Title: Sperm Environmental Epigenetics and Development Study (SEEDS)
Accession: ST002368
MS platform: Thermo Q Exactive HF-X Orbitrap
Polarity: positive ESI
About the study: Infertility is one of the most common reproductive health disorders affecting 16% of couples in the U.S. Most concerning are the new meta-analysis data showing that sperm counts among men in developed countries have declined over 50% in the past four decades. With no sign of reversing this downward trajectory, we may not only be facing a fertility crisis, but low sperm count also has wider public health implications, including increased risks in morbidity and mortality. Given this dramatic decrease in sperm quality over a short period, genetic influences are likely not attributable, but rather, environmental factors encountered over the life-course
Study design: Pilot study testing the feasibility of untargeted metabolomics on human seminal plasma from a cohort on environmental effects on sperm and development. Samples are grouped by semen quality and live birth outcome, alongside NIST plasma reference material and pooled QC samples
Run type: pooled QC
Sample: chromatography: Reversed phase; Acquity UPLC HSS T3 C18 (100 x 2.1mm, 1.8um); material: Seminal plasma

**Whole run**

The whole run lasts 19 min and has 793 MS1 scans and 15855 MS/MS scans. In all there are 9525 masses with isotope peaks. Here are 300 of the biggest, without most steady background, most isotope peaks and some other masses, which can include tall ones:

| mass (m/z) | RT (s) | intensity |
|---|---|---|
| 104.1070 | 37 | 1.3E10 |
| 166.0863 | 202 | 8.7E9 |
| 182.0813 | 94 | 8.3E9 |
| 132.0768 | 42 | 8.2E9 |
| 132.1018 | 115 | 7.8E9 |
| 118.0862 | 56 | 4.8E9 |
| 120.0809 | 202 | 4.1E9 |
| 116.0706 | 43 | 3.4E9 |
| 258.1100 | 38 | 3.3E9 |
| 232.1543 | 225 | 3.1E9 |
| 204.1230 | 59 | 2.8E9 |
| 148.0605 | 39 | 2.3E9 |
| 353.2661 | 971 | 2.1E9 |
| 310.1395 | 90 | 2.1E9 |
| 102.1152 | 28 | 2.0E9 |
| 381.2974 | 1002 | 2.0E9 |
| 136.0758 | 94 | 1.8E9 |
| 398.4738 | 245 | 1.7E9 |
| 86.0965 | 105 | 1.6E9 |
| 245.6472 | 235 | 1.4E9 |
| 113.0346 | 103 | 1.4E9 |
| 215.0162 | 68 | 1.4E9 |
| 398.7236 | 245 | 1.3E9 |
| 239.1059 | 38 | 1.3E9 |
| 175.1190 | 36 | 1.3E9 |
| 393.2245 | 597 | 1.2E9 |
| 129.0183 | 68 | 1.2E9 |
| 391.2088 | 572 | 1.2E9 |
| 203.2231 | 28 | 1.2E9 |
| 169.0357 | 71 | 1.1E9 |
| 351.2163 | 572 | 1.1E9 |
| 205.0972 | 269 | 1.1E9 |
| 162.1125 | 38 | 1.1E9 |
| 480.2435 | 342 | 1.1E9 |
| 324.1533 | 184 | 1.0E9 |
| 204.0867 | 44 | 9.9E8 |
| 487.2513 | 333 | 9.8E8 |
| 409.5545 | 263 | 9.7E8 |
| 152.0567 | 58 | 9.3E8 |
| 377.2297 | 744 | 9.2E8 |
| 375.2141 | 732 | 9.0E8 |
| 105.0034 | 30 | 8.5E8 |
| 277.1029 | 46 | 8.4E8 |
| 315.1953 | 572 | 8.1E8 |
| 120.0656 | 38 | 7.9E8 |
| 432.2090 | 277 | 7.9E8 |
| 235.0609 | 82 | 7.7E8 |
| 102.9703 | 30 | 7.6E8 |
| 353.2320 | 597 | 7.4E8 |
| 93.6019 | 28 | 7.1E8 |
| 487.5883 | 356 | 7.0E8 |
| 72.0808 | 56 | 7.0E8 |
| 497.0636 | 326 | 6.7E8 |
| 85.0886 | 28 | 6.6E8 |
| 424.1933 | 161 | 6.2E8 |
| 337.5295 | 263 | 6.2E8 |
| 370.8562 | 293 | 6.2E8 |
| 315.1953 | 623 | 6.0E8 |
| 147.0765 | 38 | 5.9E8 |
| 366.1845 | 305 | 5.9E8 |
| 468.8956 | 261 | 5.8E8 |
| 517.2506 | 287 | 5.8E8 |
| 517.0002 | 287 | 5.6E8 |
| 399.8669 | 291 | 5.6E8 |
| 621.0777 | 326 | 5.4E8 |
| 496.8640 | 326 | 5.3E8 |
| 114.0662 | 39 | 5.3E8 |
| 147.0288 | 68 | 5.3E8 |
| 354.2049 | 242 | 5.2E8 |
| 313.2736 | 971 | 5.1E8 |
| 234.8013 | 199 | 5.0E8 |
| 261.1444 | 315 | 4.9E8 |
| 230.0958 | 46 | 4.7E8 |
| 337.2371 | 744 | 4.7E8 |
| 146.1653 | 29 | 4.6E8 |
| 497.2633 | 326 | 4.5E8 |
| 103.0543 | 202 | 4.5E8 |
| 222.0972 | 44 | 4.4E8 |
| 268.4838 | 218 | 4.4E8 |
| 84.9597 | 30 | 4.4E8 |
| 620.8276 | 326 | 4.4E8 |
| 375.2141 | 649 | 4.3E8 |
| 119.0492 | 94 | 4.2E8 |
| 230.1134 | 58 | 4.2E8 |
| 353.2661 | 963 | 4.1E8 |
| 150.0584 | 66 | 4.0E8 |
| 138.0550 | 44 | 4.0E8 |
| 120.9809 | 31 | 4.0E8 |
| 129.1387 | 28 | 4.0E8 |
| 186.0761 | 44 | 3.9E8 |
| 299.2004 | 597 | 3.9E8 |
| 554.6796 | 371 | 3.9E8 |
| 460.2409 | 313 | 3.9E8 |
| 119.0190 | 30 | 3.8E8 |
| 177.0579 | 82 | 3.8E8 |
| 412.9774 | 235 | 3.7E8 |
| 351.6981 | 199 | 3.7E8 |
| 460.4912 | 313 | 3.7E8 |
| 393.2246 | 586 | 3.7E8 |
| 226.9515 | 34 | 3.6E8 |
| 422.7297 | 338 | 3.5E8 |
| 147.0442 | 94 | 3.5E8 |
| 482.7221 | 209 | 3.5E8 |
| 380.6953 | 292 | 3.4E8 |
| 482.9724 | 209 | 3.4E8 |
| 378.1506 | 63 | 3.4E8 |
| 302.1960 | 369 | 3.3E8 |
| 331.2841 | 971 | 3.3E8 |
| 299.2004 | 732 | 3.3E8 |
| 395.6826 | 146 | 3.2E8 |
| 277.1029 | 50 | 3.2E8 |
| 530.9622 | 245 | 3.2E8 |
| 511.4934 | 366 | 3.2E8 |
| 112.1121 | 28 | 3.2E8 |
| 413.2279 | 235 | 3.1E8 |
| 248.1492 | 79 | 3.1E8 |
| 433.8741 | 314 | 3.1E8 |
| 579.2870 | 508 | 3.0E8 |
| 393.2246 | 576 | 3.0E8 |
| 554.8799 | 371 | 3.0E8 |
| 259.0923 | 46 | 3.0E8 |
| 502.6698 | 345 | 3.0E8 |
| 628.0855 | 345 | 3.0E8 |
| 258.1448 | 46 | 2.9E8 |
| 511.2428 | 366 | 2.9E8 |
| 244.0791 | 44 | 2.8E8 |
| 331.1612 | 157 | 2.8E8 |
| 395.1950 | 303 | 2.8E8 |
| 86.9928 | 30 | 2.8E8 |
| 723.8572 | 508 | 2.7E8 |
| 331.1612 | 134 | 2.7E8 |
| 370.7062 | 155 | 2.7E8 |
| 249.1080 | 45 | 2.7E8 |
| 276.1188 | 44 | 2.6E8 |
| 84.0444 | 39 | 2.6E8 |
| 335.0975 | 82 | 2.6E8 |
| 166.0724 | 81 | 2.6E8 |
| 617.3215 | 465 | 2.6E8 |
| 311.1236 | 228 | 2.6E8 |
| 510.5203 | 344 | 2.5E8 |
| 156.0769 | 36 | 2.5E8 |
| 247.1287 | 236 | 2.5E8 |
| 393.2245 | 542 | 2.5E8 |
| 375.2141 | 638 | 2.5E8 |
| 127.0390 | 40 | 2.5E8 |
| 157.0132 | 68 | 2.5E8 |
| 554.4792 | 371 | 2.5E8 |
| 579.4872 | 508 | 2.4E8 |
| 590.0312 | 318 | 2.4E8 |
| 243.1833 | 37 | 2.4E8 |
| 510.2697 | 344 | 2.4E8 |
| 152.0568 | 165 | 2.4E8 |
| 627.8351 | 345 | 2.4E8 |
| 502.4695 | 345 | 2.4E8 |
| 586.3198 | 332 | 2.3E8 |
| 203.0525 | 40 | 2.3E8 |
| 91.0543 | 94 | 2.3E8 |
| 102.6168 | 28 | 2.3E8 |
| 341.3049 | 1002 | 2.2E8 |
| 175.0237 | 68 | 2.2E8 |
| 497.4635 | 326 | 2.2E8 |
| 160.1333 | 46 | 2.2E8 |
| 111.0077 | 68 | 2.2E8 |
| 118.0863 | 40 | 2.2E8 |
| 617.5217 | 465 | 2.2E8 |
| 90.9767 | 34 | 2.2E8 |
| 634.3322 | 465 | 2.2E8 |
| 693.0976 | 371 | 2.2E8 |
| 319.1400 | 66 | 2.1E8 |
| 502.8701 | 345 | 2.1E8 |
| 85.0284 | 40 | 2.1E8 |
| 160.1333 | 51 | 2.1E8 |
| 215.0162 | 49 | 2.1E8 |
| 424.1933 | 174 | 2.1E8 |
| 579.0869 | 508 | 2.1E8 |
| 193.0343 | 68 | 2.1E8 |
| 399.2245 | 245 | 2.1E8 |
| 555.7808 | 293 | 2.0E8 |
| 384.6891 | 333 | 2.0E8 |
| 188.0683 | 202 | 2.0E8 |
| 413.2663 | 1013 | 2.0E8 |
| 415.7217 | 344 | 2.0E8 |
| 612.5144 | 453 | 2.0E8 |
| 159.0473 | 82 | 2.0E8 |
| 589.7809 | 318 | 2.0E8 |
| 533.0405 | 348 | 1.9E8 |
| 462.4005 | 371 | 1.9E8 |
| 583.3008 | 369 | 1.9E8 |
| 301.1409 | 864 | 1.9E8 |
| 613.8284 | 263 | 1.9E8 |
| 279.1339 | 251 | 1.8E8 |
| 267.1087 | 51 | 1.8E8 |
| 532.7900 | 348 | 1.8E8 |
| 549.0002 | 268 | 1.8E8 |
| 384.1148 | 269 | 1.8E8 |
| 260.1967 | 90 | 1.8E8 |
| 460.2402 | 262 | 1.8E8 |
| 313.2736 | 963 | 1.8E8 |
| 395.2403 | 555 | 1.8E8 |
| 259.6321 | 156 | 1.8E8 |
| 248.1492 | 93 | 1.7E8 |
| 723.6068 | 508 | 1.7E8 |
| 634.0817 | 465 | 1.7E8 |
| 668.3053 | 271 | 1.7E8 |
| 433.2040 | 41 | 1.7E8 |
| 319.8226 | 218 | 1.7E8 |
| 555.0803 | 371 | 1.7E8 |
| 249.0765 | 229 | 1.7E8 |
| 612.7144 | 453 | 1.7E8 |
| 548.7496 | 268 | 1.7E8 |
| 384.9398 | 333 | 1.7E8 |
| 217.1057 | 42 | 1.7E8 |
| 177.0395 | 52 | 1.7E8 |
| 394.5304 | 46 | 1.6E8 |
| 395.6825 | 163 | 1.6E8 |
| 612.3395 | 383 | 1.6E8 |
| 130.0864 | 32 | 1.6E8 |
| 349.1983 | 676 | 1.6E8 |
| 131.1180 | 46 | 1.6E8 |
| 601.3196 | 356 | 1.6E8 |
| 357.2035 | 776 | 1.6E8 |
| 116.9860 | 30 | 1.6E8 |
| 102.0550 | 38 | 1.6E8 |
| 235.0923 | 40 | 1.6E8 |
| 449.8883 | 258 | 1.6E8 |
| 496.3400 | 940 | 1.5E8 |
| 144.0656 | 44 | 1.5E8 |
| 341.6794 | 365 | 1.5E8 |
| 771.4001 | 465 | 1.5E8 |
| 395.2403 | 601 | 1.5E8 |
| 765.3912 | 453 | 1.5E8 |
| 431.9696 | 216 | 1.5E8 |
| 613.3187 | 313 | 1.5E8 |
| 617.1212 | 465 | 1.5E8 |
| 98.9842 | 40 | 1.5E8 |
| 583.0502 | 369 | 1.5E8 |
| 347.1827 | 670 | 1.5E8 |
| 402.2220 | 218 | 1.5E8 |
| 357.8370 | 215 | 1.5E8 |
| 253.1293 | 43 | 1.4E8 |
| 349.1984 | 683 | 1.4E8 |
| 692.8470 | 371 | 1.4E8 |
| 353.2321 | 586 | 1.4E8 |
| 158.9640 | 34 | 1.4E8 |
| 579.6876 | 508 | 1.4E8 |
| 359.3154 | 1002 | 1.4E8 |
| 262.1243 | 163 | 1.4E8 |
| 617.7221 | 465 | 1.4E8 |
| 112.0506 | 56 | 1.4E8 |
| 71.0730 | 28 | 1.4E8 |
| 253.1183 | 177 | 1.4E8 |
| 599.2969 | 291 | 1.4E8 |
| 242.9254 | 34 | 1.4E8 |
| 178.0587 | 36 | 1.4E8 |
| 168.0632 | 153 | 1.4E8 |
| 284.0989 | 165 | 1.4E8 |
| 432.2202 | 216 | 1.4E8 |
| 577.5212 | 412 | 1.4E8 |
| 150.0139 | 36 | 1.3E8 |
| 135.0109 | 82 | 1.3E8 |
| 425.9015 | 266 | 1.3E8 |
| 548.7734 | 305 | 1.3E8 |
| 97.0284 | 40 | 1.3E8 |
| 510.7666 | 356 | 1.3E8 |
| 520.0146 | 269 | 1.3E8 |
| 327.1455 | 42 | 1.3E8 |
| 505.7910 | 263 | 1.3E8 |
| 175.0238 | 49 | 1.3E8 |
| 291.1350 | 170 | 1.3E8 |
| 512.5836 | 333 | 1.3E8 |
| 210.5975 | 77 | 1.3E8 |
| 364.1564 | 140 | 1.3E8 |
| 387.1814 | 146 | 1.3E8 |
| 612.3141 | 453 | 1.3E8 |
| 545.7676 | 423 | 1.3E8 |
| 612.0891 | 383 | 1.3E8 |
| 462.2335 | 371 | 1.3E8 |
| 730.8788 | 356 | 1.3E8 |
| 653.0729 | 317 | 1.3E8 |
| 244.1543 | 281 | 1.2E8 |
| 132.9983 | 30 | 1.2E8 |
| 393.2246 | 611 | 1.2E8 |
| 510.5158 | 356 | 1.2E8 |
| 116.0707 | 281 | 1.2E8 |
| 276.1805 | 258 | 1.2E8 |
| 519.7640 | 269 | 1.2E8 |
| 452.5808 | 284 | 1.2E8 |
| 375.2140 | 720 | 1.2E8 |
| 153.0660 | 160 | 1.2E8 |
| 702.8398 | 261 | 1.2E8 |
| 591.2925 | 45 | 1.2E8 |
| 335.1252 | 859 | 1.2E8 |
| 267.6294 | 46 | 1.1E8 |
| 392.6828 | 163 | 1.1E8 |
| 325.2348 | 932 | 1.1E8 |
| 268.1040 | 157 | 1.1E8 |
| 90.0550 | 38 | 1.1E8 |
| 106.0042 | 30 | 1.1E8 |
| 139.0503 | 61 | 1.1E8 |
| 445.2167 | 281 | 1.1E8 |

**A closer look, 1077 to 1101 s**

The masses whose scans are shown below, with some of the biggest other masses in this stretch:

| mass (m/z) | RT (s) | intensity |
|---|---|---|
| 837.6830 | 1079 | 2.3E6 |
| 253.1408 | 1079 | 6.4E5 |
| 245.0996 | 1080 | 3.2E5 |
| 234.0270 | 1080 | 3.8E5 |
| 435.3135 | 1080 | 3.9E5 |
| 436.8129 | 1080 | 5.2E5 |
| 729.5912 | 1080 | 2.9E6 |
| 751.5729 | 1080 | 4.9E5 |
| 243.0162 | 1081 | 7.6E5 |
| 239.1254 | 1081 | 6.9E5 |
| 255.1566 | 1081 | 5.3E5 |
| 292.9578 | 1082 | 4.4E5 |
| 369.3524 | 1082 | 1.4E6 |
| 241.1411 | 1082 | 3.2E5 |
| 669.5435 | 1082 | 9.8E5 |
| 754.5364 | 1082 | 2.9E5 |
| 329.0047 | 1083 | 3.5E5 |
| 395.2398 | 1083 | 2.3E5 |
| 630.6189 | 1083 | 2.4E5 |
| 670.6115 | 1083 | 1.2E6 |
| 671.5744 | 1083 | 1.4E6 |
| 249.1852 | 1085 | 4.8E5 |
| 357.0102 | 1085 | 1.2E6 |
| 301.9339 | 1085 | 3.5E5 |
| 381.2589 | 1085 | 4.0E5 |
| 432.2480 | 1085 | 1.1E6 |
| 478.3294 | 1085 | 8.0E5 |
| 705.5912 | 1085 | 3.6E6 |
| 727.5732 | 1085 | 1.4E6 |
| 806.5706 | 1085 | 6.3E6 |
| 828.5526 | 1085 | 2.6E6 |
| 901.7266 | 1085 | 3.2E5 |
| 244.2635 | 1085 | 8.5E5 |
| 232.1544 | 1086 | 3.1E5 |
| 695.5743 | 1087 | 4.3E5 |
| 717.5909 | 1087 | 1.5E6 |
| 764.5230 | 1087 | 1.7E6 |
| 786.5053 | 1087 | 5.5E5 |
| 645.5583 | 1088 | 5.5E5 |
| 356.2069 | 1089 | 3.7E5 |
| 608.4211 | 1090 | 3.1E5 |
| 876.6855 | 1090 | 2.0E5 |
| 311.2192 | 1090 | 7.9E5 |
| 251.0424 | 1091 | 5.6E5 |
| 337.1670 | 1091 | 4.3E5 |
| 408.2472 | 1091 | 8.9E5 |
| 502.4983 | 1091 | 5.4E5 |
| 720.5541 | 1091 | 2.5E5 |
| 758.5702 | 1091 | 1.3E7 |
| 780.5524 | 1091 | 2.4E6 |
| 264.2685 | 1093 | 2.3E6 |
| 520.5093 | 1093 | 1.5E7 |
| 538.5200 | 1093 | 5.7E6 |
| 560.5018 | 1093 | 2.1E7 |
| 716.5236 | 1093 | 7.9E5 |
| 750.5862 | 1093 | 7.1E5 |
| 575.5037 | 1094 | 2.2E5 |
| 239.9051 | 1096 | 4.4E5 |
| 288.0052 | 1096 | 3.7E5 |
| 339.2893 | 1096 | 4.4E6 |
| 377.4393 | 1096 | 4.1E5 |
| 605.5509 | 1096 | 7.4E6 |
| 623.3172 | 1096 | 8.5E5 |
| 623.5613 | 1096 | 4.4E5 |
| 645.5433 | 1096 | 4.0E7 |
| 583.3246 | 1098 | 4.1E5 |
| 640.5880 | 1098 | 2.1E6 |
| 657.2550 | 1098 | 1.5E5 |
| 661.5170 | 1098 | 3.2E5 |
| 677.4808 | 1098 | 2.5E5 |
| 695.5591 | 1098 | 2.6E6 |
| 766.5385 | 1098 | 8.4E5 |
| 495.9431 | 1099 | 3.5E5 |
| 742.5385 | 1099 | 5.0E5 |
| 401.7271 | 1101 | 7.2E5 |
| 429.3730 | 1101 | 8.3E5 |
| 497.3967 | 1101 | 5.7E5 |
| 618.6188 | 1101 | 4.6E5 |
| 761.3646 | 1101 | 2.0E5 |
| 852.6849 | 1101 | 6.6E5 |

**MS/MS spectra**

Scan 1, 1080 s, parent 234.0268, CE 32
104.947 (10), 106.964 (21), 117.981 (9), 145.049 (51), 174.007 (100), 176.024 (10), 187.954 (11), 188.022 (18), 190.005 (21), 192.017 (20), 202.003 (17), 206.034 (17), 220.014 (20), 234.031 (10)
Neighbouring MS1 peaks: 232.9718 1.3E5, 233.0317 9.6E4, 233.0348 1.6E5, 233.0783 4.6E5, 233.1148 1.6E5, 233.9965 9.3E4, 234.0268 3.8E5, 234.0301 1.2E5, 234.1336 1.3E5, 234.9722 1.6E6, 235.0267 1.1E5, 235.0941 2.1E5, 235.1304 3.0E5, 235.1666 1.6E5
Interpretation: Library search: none. Formula candidates: C6H9N3O5P+ 0.09. Precursor loses C2H4O2 to 174.007. The spectrum may be mixed.

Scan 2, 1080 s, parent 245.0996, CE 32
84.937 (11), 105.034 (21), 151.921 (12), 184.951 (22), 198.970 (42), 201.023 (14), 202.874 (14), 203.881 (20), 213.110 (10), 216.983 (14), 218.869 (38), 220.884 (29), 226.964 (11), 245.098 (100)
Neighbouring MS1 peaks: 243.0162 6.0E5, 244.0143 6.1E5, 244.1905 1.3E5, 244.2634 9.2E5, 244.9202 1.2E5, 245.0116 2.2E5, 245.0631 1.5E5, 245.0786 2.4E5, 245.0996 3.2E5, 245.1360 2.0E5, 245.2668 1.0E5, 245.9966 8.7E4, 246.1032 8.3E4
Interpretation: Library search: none. Formula: undetermined. The spectrum may be mixed.

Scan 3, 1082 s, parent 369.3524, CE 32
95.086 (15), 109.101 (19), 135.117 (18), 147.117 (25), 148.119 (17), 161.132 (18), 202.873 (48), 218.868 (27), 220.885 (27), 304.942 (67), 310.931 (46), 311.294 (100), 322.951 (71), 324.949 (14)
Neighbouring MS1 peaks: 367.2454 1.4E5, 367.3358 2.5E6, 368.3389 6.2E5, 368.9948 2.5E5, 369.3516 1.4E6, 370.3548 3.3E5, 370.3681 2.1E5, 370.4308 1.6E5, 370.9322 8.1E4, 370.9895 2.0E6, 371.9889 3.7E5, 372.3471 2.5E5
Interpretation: The ion is C27H45+. Possibly formed in the source. Much of the strong signal is not assigned to this ion.

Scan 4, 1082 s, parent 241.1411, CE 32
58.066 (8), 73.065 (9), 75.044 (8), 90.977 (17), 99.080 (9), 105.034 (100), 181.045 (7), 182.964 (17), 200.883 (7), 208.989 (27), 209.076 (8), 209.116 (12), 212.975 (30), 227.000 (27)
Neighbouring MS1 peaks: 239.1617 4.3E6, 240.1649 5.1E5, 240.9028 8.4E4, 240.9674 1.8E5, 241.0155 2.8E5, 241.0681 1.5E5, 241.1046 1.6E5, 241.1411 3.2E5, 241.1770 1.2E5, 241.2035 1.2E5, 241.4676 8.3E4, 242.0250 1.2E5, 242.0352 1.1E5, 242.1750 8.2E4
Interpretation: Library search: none. Formula: undetermined. Low-mass fragments fit 99.080 C6H11O+, 75.044 C3H7O2+, 73.065 C4H9O+. The spectrum may be mixed.

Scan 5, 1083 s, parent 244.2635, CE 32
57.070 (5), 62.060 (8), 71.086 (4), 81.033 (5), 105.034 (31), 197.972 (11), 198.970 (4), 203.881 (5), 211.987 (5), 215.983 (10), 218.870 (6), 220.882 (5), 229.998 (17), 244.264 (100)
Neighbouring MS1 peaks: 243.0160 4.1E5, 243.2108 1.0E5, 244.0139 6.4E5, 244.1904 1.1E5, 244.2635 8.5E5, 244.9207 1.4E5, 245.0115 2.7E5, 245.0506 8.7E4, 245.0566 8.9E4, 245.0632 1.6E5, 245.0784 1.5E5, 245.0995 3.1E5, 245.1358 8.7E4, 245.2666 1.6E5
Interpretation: Likely formula C15H33NO ([M+H]+, ion C15H34NO+). The spectrum may be mixed.

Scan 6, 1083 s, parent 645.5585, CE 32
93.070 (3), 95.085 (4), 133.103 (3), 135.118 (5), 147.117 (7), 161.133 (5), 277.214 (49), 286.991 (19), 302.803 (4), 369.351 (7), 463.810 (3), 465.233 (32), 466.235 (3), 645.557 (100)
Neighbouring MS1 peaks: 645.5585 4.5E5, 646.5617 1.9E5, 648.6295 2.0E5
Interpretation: Lipid CE 16:1 (C43H74O2, [M+Na]+); chains and positions are not fixed.
Annotated peaks:
645.557 = precursor
277.214 = C16H30NaO2+
161.133 = C12H17+
147.117 = C11H15+
135.118 = C10H15+
95.085 = C7H11+
93.070 = C7H9+

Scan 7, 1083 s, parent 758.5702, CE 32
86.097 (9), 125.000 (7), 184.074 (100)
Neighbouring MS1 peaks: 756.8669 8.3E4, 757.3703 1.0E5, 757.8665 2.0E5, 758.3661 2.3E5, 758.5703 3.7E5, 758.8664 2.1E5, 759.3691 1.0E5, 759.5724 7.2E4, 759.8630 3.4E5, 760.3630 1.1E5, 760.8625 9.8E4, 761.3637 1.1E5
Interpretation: Lipid PC 34:2 (C42H80NO8P, [M+H]+); chains and positions are not fixed.
Annotated peaks:
184.074 = C5H15NO4P+
125.000 = C2H6O4P+
86.097 = C5H12N+

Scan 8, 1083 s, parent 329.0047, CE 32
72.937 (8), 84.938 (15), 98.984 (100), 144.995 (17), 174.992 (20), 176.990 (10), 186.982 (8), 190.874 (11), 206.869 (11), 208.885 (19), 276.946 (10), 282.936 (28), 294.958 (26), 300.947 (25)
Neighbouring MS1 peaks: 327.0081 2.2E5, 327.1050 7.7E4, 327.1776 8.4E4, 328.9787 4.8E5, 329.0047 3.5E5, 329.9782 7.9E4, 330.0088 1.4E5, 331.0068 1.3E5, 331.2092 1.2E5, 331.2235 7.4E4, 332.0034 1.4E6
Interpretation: Reads as inorganic or metal-containing ion. The spectrum may be mixed.

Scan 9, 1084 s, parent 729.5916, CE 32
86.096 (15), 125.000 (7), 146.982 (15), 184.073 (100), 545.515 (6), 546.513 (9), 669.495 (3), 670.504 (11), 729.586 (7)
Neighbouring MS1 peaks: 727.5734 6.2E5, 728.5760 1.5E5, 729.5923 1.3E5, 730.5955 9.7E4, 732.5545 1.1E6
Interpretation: Lipid SM 36:2;O2 (C41H81N2O6P, [M+H]+); chains and positions are not fixed.
Annotated peaks:
729.586 = precursor
184.073 = C5H15NO4P+
125.000 = C2H6O4P+
86.096 = C5H12N+

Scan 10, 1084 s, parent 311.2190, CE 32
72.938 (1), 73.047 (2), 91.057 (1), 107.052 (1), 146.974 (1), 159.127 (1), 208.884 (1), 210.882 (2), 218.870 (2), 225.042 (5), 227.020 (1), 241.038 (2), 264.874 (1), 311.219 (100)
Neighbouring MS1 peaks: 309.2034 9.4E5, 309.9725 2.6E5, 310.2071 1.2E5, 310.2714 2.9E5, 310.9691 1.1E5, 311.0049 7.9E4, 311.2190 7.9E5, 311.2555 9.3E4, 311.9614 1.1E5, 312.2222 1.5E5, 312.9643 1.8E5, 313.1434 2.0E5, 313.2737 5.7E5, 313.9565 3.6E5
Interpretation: Likely magnesium adduct ion: MgC18H32ONa+.

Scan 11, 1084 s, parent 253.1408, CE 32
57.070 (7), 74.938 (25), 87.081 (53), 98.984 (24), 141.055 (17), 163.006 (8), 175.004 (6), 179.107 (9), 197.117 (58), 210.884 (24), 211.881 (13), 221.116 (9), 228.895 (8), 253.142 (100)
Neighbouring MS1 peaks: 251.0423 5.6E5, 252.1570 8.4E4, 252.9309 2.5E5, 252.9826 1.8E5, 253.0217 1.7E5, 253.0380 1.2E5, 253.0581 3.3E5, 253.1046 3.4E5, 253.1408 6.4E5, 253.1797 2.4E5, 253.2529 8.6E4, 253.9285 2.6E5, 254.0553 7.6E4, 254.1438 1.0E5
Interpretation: Best ion formula, uncertain: C12H22NaO4+. This spectrum alone may not be enough to confirm it. The spectrum may be mixed.
Annotated peaks:
253.142 = precursor
197.117 = C11H17O3+
179.107 = C11H15O2+
141.055 = C7H9O3+
87.081 = C5H11O+
57.070 = C4H9+

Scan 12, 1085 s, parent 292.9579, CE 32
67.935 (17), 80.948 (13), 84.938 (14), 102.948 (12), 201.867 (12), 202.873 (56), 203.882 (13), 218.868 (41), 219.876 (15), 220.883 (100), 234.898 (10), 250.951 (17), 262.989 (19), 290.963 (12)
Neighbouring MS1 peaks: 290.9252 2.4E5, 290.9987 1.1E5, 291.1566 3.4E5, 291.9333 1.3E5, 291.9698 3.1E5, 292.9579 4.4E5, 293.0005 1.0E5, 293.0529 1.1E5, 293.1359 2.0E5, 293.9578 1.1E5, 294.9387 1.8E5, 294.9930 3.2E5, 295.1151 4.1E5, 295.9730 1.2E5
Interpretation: Reads as inorganic or metal-containing ion.

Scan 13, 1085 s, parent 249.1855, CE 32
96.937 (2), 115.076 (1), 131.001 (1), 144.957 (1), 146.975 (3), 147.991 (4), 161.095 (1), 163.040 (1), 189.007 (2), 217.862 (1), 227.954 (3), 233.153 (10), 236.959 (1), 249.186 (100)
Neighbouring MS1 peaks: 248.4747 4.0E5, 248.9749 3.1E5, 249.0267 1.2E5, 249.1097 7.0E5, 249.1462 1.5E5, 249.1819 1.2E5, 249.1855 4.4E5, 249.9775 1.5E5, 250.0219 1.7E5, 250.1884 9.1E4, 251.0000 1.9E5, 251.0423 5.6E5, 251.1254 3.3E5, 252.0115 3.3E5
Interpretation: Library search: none. Formula: undetermined. Low-mass fragments fit 115.076 C6H11O2+. The spectrum may be mixed.

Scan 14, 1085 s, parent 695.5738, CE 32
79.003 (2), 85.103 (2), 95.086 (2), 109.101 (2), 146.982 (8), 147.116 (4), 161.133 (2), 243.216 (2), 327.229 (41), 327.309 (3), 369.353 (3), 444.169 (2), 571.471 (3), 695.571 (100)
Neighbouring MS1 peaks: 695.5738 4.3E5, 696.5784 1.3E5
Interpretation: Probably CE 20:4, C47H76O2, as [M+Na]+.
Annotated peaks:
695.571 = precursor
369.353 = C27H45+
327.229 = C20H32NaO2+
161.133 = C12H17+
147.116 = C11H15+
109.101 = C8H13+
95.086 = C7H11+

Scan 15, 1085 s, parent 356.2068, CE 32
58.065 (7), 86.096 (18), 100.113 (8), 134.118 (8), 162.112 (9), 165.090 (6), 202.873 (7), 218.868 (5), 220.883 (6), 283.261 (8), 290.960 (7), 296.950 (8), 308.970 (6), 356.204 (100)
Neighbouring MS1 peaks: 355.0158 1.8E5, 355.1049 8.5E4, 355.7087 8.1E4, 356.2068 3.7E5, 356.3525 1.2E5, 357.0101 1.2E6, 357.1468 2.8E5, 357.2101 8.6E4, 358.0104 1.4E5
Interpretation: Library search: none. Formula: undetermined. Low-mass fragments fit 134.118 C6H16NO2+, 100.113 C6H14N+, 86.096 C5H12N+, 58.065 C3H8N+.

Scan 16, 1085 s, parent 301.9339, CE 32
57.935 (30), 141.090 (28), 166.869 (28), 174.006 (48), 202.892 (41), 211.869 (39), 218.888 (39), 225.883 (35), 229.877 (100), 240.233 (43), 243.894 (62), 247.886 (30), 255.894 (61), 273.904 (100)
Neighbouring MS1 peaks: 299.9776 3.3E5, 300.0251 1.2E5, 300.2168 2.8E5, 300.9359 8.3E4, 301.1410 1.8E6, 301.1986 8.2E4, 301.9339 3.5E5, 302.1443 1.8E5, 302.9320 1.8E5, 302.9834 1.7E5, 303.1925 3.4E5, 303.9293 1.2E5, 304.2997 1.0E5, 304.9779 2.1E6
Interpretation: Reads as inorganic or metal-containing ion.

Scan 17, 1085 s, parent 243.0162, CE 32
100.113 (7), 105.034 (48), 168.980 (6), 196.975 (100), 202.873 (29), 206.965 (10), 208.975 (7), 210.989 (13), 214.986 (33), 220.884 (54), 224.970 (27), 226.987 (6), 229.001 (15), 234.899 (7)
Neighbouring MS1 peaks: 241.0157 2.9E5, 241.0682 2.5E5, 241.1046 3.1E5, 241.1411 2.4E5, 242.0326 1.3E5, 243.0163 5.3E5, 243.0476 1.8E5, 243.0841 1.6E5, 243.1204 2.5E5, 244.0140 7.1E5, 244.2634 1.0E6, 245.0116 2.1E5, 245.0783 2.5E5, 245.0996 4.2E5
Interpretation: Reads as inorganic or metal-containing ion. The spectrum may be mixed.

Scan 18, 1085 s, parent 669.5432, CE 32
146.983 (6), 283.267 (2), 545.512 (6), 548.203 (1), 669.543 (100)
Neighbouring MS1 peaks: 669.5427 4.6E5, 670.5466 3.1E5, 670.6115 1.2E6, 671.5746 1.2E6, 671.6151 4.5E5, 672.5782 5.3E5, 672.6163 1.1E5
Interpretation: Reads as inorganic or metal-containing ion.

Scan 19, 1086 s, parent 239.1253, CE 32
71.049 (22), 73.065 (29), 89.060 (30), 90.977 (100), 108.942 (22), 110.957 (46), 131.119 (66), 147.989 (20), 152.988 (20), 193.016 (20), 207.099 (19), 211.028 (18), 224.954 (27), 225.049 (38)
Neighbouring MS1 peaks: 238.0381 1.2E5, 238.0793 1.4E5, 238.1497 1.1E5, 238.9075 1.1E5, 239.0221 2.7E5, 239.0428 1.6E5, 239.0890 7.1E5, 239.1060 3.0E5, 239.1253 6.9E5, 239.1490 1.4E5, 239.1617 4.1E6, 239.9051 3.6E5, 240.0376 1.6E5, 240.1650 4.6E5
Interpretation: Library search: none. Formula: undetermined. Low-mass fragments fit 131.119 C6H15N2O+, 89.060 C4H9O2+, 73.065 C4H9O+, 71.049 C4H7O+. The spectrum may be mixed.

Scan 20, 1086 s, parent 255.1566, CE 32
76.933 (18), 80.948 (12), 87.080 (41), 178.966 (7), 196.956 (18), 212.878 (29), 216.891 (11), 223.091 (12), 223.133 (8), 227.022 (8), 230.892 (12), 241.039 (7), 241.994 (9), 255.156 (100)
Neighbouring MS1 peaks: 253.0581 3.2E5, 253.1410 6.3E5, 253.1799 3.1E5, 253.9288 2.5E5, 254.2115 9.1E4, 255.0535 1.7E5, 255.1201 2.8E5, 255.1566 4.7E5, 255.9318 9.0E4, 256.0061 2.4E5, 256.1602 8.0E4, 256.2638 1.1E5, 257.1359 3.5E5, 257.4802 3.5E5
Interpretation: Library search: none. Formula: undetermined. Low-mass fragments fit 87.080 C5H11O+.

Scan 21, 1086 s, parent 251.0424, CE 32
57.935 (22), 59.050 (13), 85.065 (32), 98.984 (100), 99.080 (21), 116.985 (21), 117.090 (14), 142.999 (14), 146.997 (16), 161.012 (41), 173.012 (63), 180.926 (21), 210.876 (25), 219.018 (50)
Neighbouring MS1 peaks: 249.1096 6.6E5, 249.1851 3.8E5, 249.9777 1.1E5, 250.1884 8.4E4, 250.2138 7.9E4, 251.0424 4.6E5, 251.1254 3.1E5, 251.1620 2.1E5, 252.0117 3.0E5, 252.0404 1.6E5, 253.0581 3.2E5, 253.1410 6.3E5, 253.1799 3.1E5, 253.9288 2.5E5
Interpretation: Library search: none. Formula: undetermined. Low-mass fragments fit 99.080 C6H11O+, 85.065 C5H9O+, 59.050 C3H7O+. The spectrum may be mixed.

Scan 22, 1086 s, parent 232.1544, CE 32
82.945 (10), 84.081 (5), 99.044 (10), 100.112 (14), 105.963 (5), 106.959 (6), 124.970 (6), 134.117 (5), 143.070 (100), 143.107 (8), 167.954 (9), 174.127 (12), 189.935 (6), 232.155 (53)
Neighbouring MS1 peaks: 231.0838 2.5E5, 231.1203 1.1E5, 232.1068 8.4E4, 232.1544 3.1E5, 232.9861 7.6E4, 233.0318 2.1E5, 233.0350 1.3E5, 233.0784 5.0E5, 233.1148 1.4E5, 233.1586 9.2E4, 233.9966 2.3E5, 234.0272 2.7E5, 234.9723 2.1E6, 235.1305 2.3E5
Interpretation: Best ion formula, uncertain: C11H22NO4+.
Annotated peaks:
232.155 = precursor
143.107 = C8H15O2+ (C3H7NO2 lost)
143.070 = C7H11O3+ (C4H11NO lost)
134.117 = C6H16NO2+ (C5H6O2 lost)
100.112 = C6H14N+
99.044 = C5H7O2+
84.081 = C5H10N+

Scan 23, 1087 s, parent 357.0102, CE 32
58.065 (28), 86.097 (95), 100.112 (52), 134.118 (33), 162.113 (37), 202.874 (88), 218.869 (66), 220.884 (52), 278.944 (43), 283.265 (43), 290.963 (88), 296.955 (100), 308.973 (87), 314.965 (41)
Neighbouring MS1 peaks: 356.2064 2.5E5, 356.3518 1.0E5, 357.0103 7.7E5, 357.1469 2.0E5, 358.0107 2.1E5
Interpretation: Reads as inorganic or metal-containing ion.

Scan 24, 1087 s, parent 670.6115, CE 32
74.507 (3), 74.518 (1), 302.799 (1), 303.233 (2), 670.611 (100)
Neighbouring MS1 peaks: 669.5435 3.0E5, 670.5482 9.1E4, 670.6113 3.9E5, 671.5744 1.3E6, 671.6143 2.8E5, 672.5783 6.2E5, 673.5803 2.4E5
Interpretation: The ion is C42H81NNaO3+. This ion alone may not settle the call.

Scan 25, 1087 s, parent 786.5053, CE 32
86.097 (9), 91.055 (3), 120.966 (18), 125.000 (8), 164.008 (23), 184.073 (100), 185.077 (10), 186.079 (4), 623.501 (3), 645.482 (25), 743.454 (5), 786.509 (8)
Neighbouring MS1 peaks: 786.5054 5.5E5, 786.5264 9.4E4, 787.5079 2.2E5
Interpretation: Best ion formula, uncertain: C43H74NNaO8P+. Class: Glycerophospholipids.
Annotated peaks:
786.509 = precursor
164.008 = C2H8NNaO4P+
86.097 = C5H12N+

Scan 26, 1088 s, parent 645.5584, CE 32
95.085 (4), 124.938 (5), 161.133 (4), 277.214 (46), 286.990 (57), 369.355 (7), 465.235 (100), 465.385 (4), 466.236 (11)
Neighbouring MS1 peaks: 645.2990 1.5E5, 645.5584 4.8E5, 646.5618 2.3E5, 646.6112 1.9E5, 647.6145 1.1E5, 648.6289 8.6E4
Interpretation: Best ion formula, uncertain: C43H74NaO2+. A better scan would help confirm this.

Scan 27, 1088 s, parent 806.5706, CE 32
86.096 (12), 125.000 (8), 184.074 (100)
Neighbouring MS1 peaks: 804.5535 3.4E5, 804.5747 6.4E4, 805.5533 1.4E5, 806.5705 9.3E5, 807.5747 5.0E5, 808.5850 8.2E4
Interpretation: Lipid PC 38:6 (C46H80NO8P, [M+H]+); chains and positions are not fixed.
Annotated peaks:
184.074 = C5H15NO4P+
125.000 = C2H6O4P+
86.096 = C5H12N+

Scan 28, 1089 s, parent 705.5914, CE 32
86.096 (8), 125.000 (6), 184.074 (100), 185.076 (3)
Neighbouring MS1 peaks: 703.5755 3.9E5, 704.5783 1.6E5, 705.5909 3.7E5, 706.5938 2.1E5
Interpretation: Lipid: SM 34:0;O2 (C39H81N2O6P, [M+H]+).
Annotated peaks:
184.074 = C5H15NO4P+
125.000 = C2H6O4P+
86.096 = C5H12N+

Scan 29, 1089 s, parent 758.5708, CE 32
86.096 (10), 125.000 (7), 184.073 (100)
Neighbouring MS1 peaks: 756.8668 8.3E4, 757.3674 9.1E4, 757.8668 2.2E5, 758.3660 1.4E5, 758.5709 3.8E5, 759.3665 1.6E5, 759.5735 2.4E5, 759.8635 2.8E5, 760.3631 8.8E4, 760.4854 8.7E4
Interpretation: PC 34:2, C42H80NO8P, [M+H]+; phosphatidylcholine by its class-specific fragments.
Annotated peaks:
184.073 = C5H15NO4P+
125.000 = C2H6O4P+
86.096 = C5H12N+

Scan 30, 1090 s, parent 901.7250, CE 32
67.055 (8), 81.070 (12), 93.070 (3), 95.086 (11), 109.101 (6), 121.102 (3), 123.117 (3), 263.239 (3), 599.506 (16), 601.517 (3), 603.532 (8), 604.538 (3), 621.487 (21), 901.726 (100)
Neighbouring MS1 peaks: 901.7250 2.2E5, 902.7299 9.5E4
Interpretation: Best ion formula, uncertain: C57H98NaO6+.
Annotated peaks:
901.726 = precursor
603.532 = C37H72NaO4+
601.517 = C37H70NaO4+
599.506 = C39H67O4+
123.117 = C9H15+
121.102 = C9H13+
109.101 = C8H13+
95.086 = C7H11+
93.070 = C7H9+
81.070 = C6H9+
67.055 = C5H7+

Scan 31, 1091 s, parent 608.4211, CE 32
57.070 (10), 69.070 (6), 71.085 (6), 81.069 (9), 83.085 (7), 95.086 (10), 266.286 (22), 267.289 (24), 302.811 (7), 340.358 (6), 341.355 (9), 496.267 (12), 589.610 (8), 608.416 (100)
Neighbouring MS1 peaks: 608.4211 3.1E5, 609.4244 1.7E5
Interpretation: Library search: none. Formula: undetermined. Low-mass fragments fit 95.086 C7H11+, 81.069 C6H9+, 71.085 C5H11+, 69.070 C5H9+, 57.070 C4H9+.

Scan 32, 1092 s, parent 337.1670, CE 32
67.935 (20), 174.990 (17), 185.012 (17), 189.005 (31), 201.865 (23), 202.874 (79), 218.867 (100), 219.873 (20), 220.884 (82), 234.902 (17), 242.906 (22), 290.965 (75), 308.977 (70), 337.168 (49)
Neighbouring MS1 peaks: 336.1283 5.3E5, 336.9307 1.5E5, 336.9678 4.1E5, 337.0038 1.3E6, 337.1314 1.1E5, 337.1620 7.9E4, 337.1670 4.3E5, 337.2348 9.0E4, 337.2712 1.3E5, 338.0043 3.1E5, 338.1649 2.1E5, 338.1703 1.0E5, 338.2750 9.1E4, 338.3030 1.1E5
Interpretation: Reads as metal adduct ion. A better scan would help confirm this. The spectrum may be mixed.

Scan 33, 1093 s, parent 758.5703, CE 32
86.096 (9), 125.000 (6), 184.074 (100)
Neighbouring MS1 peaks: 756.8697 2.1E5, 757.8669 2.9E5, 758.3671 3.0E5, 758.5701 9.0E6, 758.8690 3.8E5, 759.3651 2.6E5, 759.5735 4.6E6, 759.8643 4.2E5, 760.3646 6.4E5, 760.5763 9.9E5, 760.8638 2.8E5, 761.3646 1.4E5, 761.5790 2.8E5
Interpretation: Lipid PC 34:2 (C42H80NO8P, [M+H]+); chains and positions are not fixed.
Annotated peaks:
184.074 = C5H15NO4P+
125.000 = C2H6O4P+
86.096 = C5H12N+

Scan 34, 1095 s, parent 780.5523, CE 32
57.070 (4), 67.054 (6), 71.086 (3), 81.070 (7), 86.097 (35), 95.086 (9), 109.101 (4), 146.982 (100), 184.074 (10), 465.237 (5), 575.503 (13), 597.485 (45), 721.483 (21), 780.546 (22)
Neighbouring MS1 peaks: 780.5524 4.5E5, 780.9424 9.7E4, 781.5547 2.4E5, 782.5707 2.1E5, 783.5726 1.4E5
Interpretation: Comes out with scan 7, and the two masses fit one molecule, C42H80NO8P, as [M+H]+ there and [M+Na]+ here. That would make the ion C42H80NNaO8P+.
Annotated peaks:
780.546 = precursor
465.237 = C23H39NaO6P+
146.982 = C2H5NaO4P+
95.086 = C7H11+
86.097 = C5H12N+
81.070 = C6H9+
67.054 = C5H7+
57.070 = C4H9+

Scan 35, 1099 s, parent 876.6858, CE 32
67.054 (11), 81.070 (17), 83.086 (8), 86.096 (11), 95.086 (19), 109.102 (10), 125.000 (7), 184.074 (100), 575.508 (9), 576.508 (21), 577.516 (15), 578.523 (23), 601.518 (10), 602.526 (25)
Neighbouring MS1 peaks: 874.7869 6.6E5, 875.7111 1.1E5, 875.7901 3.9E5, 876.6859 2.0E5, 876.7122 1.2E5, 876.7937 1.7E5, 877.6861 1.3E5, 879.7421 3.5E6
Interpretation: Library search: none. Formula: undetermined. Low-mass fragments fit 109.102 C8H13+, 95.086 C7H11+, 86.096 C5H12N+, 83.086 C6H11+, 81.070 C6H9+, 67.054 C5H7+. The spectrum may be mixed.

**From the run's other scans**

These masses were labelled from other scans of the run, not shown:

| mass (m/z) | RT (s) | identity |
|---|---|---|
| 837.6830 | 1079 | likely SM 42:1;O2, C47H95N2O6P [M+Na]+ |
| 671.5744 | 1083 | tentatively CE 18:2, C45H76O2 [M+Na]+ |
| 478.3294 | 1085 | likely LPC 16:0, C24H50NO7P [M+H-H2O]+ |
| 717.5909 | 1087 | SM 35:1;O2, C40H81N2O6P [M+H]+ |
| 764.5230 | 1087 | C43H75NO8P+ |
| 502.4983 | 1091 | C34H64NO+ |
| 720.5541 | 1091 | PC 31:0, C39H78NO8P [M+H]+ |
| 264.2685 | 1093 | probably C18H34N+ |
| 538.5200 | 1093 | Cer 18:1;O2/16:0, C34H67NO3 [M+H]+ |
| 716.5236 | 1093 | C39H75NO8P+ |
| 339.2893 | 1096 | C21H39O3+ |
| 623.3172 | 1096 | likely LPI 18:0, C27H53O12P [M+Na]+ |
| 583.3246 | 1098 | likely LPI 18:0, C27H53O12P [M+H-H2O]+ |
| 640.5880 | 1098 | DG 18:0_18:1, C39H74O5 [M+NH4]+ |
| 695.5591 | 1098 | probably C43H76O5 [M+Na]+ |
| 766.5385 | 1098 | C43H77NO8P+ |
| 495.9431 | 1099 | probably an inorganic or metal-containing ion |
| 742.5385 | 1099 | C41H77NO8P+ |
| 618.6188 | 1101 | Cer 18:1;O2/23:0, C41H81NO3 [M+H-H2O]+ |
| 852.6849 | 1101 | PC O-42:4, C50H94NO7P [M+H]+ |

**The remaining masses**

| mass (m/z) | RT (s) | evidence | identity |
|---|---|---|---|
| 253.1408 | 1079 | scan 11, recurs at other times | tentatively C12H22NaO4+ (the spectrum may be mixed) (perhaps background, or a peak's tail) |
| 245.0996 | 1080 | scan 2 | no label |
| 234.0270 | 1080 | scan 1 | no label |
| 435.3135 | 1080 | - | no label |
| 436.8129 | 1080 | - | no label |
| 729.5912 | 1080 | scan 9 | SM 36:2;O2, C41H81N2O6P [M+H]+ |
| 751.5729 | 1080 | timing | probably [M+Na]+ of the molecule that gives 729.5912 (SM 36:2;O2) |
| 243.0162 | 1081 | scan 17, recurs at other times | probably an inorganic or metal-containing ion (perhaps background, or a peak's tail) |
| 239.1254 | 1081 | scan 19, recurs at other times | no label (perhaps background, or a peak's tail) |
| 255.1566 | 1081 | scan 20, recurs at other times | no label (perhaps background, or a peak's tail) |
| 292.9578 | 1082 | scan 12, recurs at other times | probably an inorganic or metal-containing ion (perhaps background, or a peak's tail) |
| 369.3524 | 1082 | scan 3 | probably C27H45+ (the spectrum may be mixed) |
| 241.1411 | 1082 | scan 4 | no label |
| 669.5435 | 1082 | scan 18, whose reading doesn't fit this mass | no label |
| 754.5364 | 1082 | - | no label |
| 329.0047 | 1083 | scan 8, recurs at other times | probably an inorganic or metal-containing ion (perhaps background, or a peak's tail) |
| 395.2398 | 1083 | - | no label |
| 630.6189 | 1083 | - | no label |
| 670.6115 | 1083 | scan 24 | probably C42H81NNaO3+ |
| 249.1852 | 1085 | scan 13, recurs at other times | no label (perhaps background, or a peak's tail) |
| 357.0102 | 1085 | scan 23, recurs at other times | probably an inorganic or metal-containing ion (perhaps background, or a peak's tail) |
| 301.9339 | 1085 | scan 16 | probably an inorganic or metal-containing ion |
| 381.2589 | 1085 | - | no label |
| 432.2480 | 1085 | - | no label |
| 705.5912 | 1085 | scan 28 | SM 34:0;O2, C39H81N2O6P [M+H]+ |
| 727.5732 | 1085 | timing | probably [M+Na]+ of the molecule that gives 705.5912 (SM 34:0;O2) |
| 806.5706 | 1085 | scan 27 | PC 38:6, C46H80NO8P [M+H]+ |
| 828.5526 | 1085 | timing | probably [M+Na]+ of the molecule that gives 806.5706 (PC 38:6) |
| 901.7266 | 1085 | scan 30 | tentatively C57H98NaO6+ |
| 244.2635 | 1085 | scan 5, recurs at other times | probably C15H33NO [M+H]+ (the spectrum may be mixed) (perhaps background, or a peak's tail) |
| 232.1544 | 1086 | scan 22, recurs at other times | tentatively C11H22NO4+ (perhaps background, or a peak's tail) |
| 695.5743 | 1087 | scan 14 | likely CE 20:4, C47H76O2 [M+Na]+ |
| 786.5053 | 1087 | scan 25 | tentatively C43H74NNaO8P+ |
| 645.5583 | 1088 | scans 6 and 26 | CE 16:1, C43H74O2 [M+Na]+ |
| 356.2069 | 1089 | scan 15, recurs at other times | no label (perhaps background, or a peak's tail) |
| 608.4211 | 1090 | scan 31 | no label |
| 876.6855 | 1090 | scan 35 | no label |
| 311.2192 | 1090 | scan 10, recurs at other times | probably a magnesium adduct ion (perhaps background, or a peak's tail) |
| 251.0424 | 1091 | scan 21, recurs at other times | no label (perhaps background, or a peak's tail) |
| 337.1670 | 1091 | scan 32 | probably a metal adduct ion |
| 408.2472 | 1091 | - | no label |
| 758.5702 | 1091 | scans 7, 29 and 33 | PC 34:2, C42H80NO8P [M+H]+ |
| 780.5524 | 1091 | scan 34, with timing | probably [M+Na]+ of the molecule that gives 758.5702 (PC 34:2) |
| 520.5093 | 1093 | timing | probably [M+H-H2O]+ of the molecule that gives 538.5200 (Cer 18:1;O2/16:0) |
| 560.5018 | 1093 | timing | probably [M+Na]+ of the molecule that gives 538.5200 (Cer 18:1;O2/16:0) |
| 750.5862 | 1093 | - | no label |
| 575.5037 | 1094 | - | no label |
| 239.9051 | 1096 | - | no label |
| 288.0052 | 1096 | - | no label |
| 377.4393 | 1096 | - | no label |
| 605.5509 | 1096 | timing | probably [M+H-H2O]+ of the molecule that gives 640.5880 (DG 18:0_18:1) |
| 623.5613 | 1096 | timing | probably [M+H]+ of the molecule that gives 640.5880 (DG 18:0_18:1) |
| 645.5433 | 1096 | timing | probably [M+Na]+ of the molecule that gives 640.5880 (DG 18:0_18:1) |
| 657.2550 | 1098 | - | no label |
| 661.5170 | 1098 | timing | probably [M+K]+ of the molecule that gives 640.5880 (DG 18:0_18:1) |
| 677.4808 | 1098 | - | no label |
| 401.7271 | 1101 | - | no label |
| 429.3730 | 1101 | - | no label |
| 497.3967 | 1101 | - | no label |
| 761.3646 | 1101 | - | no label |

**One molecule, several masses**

- At 1080 s, 2 masses probably come from one molecule, SM 36:2;O2 (C41H81N2O6P): 729.5912 [M+H]+ and 751.5729 [M+Na]+.
- At 1085 s, 2 masses probably come from one molecule, PC 38:6 (C46H80NO8P): 806.5706 [M+H]+ and 828.5526 [M+Na]+.
- At 1085 s, 2 masses probably come from one molecule, SM 34:0;O2 (C39H81N2O6P): 705.5912 [M+H]+ and 727.5732 [M+Na]+.
- At 1091 s, 2 masses probably come from one molecule, PC 34:2 (C42H80NO8P): 758.5702 [M+H]+ and 780.5524 [M+Na]+.
- At 1093 s, 3 masses probably come from one molecule, Cer 18:1;O2/16:0 (C34H67NO3): 538.5200 [M+H]+, 560.5018 [M+Na]+ and 520.5093 [M+H-H2O]+.
- At 1098 s, 5 masses probably come from one molecule, DG 18:0_18:1 (C39H74O5): 640.5880 [M+NH4]+, 623.5613 [M+H]+, 645.5433 [M+Na]+, 661.5170 [M+K]+ and 605.5509 [M+H-H2O]+.